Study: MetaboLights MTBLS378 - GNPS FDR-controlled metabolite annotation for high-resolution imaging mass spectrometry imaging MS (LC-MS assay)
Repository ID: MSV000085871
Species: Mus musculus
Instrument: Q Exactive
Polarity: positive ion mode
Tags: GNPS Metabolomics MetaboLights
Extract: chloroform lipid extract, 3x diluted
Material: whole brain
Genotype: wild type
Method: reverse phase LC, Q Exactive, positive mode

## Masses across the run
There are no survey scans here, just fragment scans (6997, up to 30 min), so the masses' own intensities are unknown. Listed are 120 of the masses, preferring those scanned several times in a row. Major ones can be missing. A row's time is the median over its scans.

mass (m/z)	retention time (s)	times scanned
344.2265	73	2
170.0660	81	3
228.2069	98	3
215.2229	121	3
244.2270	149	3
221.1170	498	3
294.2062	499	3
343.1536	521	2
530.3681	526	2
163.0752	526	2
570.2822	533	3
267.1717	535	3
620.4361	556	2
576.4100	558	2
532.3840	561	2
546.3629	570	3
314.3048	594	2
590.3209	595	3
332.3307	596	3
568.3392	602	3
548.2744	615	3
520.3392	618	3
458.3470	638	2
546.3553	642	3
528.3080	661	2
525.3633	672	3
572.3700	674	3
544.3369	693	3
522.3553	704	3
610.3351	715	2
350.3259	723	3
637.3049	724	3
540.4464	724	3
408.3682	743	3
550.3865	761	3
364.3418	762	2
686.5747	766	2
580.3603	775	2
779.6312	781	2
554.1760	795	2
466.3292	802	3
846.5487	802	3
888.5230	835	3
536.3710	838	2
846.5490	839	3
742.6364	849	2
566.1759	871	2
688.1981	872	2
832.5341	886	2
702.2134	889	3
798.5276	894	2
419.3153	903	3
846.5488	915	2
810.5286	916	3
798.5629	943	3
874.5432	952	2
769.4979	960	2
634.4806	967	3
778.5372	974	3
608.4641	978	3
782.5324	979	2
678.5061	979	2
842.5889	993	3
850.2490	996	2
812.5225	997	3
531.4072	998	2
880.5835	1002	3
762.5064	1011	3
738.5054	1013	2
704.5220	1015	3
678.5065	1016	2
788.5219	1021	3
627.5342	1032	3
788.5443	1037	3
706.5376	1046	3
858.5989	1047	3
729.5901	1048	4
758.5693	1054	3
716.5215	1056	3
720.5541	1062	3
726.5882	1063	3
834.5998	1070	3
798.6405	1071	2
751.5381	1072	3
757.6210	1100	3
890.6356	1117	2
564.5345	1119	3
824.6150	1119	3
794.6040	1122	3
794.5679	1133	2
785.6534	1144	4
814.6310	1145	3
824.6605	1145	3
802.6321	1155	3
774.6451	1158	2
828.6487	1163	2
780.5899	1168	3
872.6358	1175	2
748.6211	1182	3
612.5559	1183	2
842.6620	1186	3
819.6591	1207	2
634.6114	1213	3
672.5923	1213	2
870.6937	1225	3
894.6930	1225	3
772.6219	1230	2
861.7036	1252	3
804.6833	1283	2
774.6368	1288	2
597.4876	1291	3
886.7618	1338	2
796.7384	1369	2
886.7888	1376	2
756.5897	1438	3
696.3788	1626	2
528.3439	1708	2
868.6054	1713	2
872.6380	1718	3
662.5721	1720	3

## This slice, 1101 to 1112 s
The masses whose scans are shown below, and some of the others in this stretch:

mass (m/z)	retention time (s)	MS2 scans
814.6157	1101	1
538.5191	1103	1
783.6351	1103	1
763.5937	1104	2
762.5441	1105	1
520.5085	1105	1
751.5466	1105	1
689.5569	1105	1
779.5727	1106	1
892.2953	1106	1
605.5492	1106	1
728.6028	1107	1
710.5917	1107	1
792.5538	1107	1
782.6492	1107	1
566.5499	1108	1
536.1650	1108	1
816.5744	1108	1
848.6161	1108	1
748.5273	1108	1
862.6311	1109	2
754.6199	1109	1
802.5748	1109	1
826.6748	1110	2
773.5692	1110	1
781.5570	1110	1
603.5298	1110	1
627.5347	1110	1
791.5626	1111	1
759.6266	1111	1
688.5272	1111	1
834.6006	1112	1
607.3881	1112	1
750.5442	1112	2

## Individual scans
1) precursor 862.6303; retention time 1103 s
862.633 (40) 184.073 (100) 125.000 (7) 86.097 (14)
Fragments are those of a phosphatidylcholine. Mass fits PC 42:6, C50H88NO8P, as [M+H]+.
Peaks:
86.097 = C5H12N+
125.000 = C2H6O4P+
862.633 = precursor

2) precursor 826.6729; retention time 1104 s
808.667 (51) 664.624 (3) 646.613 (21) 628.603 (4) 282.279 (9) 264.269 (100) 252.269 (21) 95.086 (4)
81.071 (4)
Lipid HexCer 42:2;O3 (C48H91NO9, [M+H]+); chains and positions are not fixed. Confidence 0.93.
Peaks:
95.086 = C7H11+
264.269 = C18H34N+
646.613 = C42H80NO3+
808.667 = C48H90NO8+

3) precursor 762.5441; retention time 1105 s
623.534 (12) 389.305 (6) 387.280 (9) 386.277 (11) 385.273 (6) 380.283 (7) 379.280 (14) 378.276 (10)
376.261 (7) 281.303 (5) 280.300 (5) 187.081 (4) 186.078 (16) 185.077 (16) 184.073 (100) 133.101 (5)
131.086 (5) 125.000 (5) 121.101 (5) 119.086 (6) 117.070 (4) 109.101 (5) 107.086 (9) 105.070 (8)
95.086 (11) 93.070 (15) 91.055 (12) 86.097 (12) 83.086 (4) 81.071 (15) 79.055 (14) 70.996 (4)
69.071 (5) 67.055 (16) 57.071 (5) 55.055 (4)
[M+H]+ of PC O-36:7, C44H76NO7P (rule-based lipid annotation).
Peaks:
55.055 = C4H7+
57.071 = C4H9+
67.055 = C5H7+
69.071 = C5H9+
79.055 = C6H7+
81.071 = C6H9+
83.086 = C6H11+
86.097 = C5H12N+
91.055 = C7H7+
93.070 = C7H9+
95.086 = C7H11+
105.070 = C8H9+
107.086 = C8H11+
109.101 = C8H13+
117.070 = C9H9+
119.086 = C9H11+
121.101 = C9H13+
125.000 = C2H6O4P+
131.086 = C10H11+
133.101 = C10H13+
385.273 = C18H42O6P+
389.305 = C25H41O3+

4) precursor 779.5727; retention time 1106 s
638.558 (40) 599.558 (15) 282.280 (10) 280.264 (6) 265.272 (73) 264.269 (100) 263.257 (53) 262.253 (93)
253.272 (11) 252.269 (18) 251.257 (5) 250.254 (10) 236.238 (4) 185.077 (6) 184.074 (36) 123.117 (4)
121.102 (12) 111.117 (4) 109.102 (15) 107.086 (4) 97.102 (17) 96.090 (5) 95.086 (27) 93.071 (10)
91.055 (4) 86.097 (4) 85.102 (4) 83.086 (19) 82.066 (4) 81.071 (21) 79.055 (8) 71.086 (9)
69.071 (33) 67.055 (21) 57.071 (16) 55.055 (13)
Comes out with scan 3, and together they fit one molecule, C44H76NO7P, as [M+H]+ there and [M+NH4]+ here. Going by this scan only: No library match. No confident formula. Neutral losses: C2H8NO4P to 638.558. Small ions: 121.102 C9H13+, 109.102 C8H13+, 97.102 C7H13+, 95.086 C7H11+, 93.071 C7H9+, 83.086 C6H11+, 81.071 C6H9+, 79.055 C6H7+, 71.086 C5H11+, 69.071 C5H9+, 67.055 C5H7+, 57.071 C4H9+.

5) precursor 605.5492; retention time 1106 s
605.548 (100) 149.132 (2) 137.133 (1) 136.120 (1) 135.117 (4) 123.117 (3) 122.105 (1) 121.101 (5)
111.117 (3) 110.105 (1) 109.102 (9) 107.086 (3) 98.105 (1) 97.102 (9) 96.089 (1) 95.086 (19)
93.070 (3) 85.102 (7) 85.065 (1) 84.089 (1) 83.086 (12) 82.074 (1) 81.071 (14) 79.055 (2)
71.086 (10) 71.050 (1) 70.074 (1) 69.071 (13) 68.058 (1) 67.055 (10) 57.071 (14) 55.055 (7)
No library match. Tentative formulas, best first: C39H73O4+, score 0.87. Under C39H73O4+: fragment formulas: 149.132 C11H17+, 137.133 C10H17+, 135.117 C10H15+, 123.117 C9H15+, 121.101 C9H13+, 111.117 C8H15+, 109.102 C8H13+, 107.086 C8H11+, 97.102 C7H13+, 95.086 C7H11+, 93.070 C7H9+, 85.102 C6H13+, 83.086 C6H11+, 81.071 C6H9+, 79.055 C6H7+, 71.086 C5H11+, 69.071 C5H9+, 67.055 C5H7+, 57.071 C4H9+, 55.055 C4H7+.

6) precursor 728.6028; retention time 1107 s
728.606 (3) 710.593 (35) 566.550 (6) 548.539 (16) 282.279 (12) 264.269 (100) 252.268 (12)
[M+H]+ of HexCer 18:1;O2/18:0, C42H81NO8 (rule-based lipid annotation).
Peaks:
264.269 = C18H34N+
728.606 = precursor

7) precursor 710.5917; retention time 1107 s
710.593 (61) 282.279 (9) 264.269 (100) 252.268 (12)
Comes out with scan 6, and the two masses fit one molecule, C42H81NO8, as [M+H]+ there and [M+H-H2O]+ here. The ion is then C42H80NO7+.
Peaks:
264.269 = C18H34N+
710.593 = precursor

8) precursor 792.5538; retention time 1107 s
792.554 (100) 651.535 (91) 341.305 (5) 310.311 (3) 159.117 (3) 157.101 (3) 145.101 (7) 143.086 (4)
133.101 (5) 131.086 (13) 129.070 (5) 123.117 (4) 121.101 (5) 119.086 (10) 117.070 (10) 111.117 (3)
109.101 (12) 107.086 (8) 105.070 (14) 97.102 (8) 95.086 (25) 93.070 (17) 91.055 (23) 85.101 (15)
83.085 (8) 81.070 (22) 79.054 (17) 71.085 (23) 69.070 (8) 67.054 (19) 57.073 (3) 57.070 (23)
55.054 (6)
phosphatidylethanolamine; PE 40:6; C45H78NO8P; [M+H]+.
Peaks:
55.054 = C4H7+
57.070 = C4H9+
67.054 = C5H7+
69.070 = C5H9+
71.085 = C5H11+
79.054 = C6H7+
81.070 = C6H9+
83.085 = C6H11+
85.101 = C6H13+
91.055 = C7H7+
93.070 = C7H9+
95.086 = C7H11+
97.102 = C7H13+
105.070 = C8H9+
107.086 = C8H11+
109.101 = C8H13+
117.070 = C9H9+
119.086 = C9H11+
121.101 = C9H13+
123.117 = C9H15+
129.070 = C10H9+
131.086 = C10H11+
133.101 = C10H13+
143.086 = C11H11+
145.101 = C11H13+
792.554 = precursor

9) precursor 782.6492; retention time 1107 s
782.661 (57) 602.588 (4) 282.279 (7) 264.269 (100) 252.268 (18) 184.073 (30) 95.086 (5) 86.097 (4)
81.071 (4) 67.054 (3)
Level 3: HexCer 18:1;O2/22:1 | C46H87NO8 | [M+H]+.
Peaks:
95.086 = C7H11+
264.269 = C18H34N+
602.588 = C40H76NO2+
782.661 = precursor

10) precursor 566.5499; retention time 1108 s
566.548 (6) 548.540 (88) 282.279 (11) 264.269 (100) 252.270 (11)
Fragments are those of a ceramide. Mass fits Cer 18:1;O2/18:0, C36H71NO3, as [M+H]+.
Peaks:
252.270 = C17H34N+
264.269 = C18H34N+
548.540 = C36H70NO2+
566.548 = precursor

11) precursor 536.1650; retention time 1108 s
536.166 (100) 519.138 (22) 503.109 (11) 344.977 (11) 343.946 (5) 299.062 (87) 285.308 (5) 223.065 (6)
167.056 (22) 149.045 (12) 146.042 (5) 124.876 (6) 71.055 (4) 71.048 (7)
Likely siloxane background ion. Confidence 0.95.

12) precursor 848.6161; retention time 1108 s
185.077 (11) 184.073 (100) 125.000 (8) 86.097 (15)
Composition C49H87NO8P+; not identified further. Confidence 0.99. Class: Glycerophospholipids.
Peaks:
86.097 = C5H12N+
125.000 = C2H6O4P+

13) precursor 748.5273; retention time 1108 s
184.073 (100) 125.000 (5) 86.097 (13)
Best ion formula, uncertain: C43H75NO7P+. Confidence 0.71. Class: Glycerophospholipids.
Peaks:
86.097 = C5H12N+
125.000 = C2H6O4P+

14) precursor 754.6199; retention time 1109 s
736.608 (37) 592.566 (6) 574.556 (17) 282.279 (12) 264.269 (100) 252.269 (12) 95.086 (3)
Lipid: HexCer 18:1;O2/20:1 (C44H83NO8, [M+H]+).
Peaks:
252.269 = C17H34N+
264.269 = C18H34N+
574.556 = C38H72NO2+

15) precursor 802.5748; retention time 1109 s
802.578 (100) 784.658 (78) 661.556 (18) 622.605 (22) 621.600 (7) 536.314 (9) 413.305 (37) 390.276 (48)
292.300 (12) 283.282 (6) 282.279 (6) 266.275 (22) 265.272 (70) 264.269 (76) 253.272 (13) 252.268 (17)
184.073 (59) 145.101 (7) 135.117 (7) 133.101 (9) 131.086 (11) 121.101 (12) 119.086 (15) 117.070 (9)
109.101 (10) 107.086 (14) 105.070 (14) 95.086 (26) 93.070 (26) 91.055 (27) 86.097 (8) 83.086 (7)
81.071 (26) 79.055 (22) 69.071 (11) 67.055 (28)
Best ion formula, uncertain: C47H81NO7P+. This scan alone may not settle the call. Confidence 0.81.
Peaks:
67.055 = C5H7+
69.071 = C5H9+
79.055 = C6H7+
81.071 = C6H9+
83.086 = C6H11+
86.097 = C5H12N+
91.055 = C7H7+
93.070 = C7H9+
95.086 = C7H11+
105.070 = C8H9+
107.086 = C8H11+
109.101 = C8H13+
117.070 = C9H9+
119.086 = C9H11+
121.101 = C9H13+
131.086 = C10H11+
133.101 = C10H13+
135.117 = C10H15+
145.101 = C11H13+
264.269 = C18H34N+
282.279 = C18H36NO+
390.276 = C24H38O4+•
413.305 = C20H46O6P+
536.314 = C29H47NO6P+
621.600 = C44H77O+
622.605 = C44H78O+•
802.578 = precursor

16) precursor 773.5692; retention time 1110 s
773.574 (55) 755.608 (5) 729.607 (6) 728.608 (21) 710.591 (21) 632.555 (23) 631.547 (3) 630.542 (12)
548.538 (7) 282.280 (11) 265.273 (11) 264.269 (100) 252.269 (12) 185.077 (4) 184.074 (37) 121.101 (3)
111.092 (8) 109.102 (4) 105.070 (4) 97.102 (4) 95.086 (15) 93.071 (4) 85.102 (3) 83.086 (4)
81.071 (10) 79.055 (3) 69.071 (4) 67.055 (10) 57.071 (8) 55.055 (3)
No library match. No confident formula. Neutral losses: C2H8NO4P to 632.555. Small ions: 111.092 C6H11N2+, 95.086 C7H11+, 81.071 C6H9+, 67.055 C5H7+, 57.071 C4H9+.

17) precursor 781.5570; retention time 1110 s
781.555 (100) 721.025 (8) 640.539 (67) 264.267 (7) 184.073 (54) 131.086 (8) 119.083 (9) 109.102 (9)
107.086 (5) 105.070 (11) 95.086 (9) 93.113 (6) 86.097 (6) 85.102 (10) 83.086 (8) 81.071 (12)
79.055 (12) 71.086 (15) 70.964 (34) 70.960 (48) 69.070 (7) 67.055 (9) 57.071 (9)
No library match. No confident formula. Neutral losses: C2H8NO4P to 640.539. Small ions: 131.086 C10H11+, 119.083 C4H11N2O2+, 109.102 C8H13+, 107.086 C8H11+, 105.070 C8H9+, 95.086 C7H11+, 86.097 C5H12N+, 85.102 C6H13+, 83.086 C6H11+, 81.071 C6H9+, 79.055 C6H7+, 71.086 C5H11+, 69.070 C5H9+, 67.055 C5H7+, 57.071 C4H9+.

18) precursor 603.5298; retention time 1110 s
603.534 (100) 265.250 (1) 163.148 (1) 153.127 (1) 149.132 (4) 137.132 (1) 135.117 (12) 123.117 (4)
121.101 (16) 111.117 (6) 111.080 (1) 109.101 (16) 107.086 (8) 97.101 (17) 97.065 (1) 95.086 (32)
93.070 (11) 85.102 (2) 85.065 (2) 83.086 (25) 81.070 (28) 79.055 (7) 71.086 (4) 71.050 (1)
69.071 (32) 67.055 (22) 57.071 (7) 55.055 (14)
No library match. No confident formula. Small ions: 123.117 C9H15+, 121.101 C9H13+, 111.117 C8H15+, 109.101 C8H13+, 107.086 C8H11+, 97.101 C7H13+, 95.086 C7H11+, 93.070 C7H9+, 85.102 C6H13+, 83.086 C6H11+, 81.070 C6H9+, 79.055 C6H7+, 71.086 C5H11+, 69.071 C5H9+, 67.055 C5H7+, 57.071 C4H9+, 55.055 C4H7+.

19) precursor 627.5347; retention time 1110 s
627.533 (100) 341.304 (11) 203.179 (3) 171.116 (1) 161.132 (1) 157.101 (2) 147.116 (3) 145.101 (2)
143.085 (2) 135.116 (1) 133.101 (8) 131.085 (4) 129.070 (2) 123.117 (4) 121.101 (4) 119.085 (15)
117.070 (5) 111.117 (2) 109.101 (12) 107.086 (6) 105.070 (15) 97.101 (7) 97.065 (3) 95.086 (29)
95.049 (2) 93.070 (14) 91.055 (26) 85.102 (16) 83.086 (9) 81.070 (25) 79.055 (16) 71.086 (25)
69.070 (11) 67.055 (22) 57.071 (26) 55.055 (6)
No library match. Tentative formulas, best first: C41H71O4+, score 0.88. The first would be C41H70O4 as [M+H]+. Under C41H71O4+: fragments: 143.085 C11H11+, 135.116 C10H15+, 133.101 C10H13+, 131.085 C10H11+, 129.070 C10H9+, 123.117 C9H15+, 121.101 C9H13+, 119.085 C9H11+, 117.070 C9H9+, 111.117 C8H15+, 109.101 C8H13+, 107.086 C8H11+, 105.070 C8H9+, 97.101 C7H13+, 97.065 C6H9O+, 95.086 C7H11+, 95.049 C6H7O+, 93.070 C7H9+, 91.055 C7H7+, 85.102 C6H13+, 83.086 C6H11+, 81.070 C6H9+, 79.055 C6H7+, 71.086 C5H11+, 69.070 C5H9+, 67.055 C5H7+, 57.071 C4H9+, 55.055 C4H7+.

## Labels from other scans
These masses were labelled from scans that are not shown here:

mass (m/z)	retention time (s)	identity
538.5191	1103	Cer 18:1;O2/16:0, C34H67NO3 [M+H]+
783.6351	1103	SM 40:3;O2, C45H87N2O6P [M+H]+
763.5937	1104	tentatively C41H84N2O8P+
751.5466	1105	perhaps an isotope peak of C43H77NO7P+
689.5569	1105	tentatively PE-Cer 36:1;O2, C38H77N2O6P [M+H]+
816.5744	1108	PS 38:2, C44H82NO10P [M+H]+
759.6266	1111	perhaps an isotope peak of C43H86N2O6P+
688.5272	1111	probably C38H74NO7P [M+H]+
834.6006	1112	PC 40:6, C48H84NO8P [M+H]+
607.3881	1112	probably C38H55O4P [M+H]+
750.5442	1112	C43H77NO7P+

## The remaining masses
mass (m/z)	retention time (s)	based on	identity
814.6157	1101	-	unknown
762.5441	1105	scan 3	PC O-36:7, C44H76NO7P [M+H]+
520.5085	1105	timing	probably [M+H-H2O]+ of the molecule that gives 538.5191 (Cer 18:1;O2/16:0)
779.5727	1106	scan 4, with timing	probably [M+NH4]+ of the molecule that gives 762.5441 (PC O-36:7)
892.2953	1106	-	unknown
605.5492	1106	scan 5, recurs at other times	unknown (perhaps background, or a peak's tail)
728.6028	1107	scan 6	HexCer 18:1;O2/18:0, C42H81NO8 [M+H]+
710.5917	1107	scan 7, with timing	probably [M+H-H2O]+ of the molecule that gives 728.6028 (HexCer 18:1;O2/18:0)
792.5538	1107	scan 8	PE 40:6, C45H78NO8P [M+H]+
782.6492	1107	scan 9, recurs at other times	HexCer 18:1;O2/22:1, C46H87NO8 [M+H]+ (perhaps background, or a peak's tail)
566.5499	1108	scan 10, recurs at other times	Cer 18:1;O2/18:0, C36H71NO3 [M+H]+ (perhaps background, or a peak's tail)
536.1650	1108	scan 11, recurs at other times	probably a siloxane background ion (perhaps background, or a peak's tail)
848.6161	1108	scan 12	C49H87NO8P+
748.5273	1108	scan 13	tentatively C43H75NO7P+
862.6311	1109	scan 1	PC 42:6, C50H88NO8P [M+H]+
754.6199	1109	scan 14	HexCer 18:1;O2/20:1, C44H83NO8 [M+H]+
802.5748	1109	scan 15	tentatively C47H81NO7P+
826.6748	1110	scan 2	HexCer 42:2;O3, C48H91NO9 [M+H]+
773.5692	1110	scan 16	unknown
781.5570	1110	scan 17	unknown
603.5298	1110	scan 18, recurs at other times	unknown (perhaps background, or a peak's tail)
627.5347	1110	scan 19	unknown
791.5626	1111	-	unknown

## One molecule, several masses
- At 1103 s, 2 masses probably come from one molecule, Cer 18:1;O2/16:0 (C34H67NO3): 538.5191 [M+H]+ and 520.5085 [M+H-H2O]+.
- At 1105 s, 2 masses probably come from one molecule, PC O-36:7 (C44H76NO7P): 762.5441 [M+H]+ and 779.5727 [M+NH4]+.
- At 1107 s, 2 masses probably come from one molecule, HexCer 18:1;O2/18:0 (C42H81NO8): 728.6028 [M+H]+ and 710.5917 [M+H-H2O]+.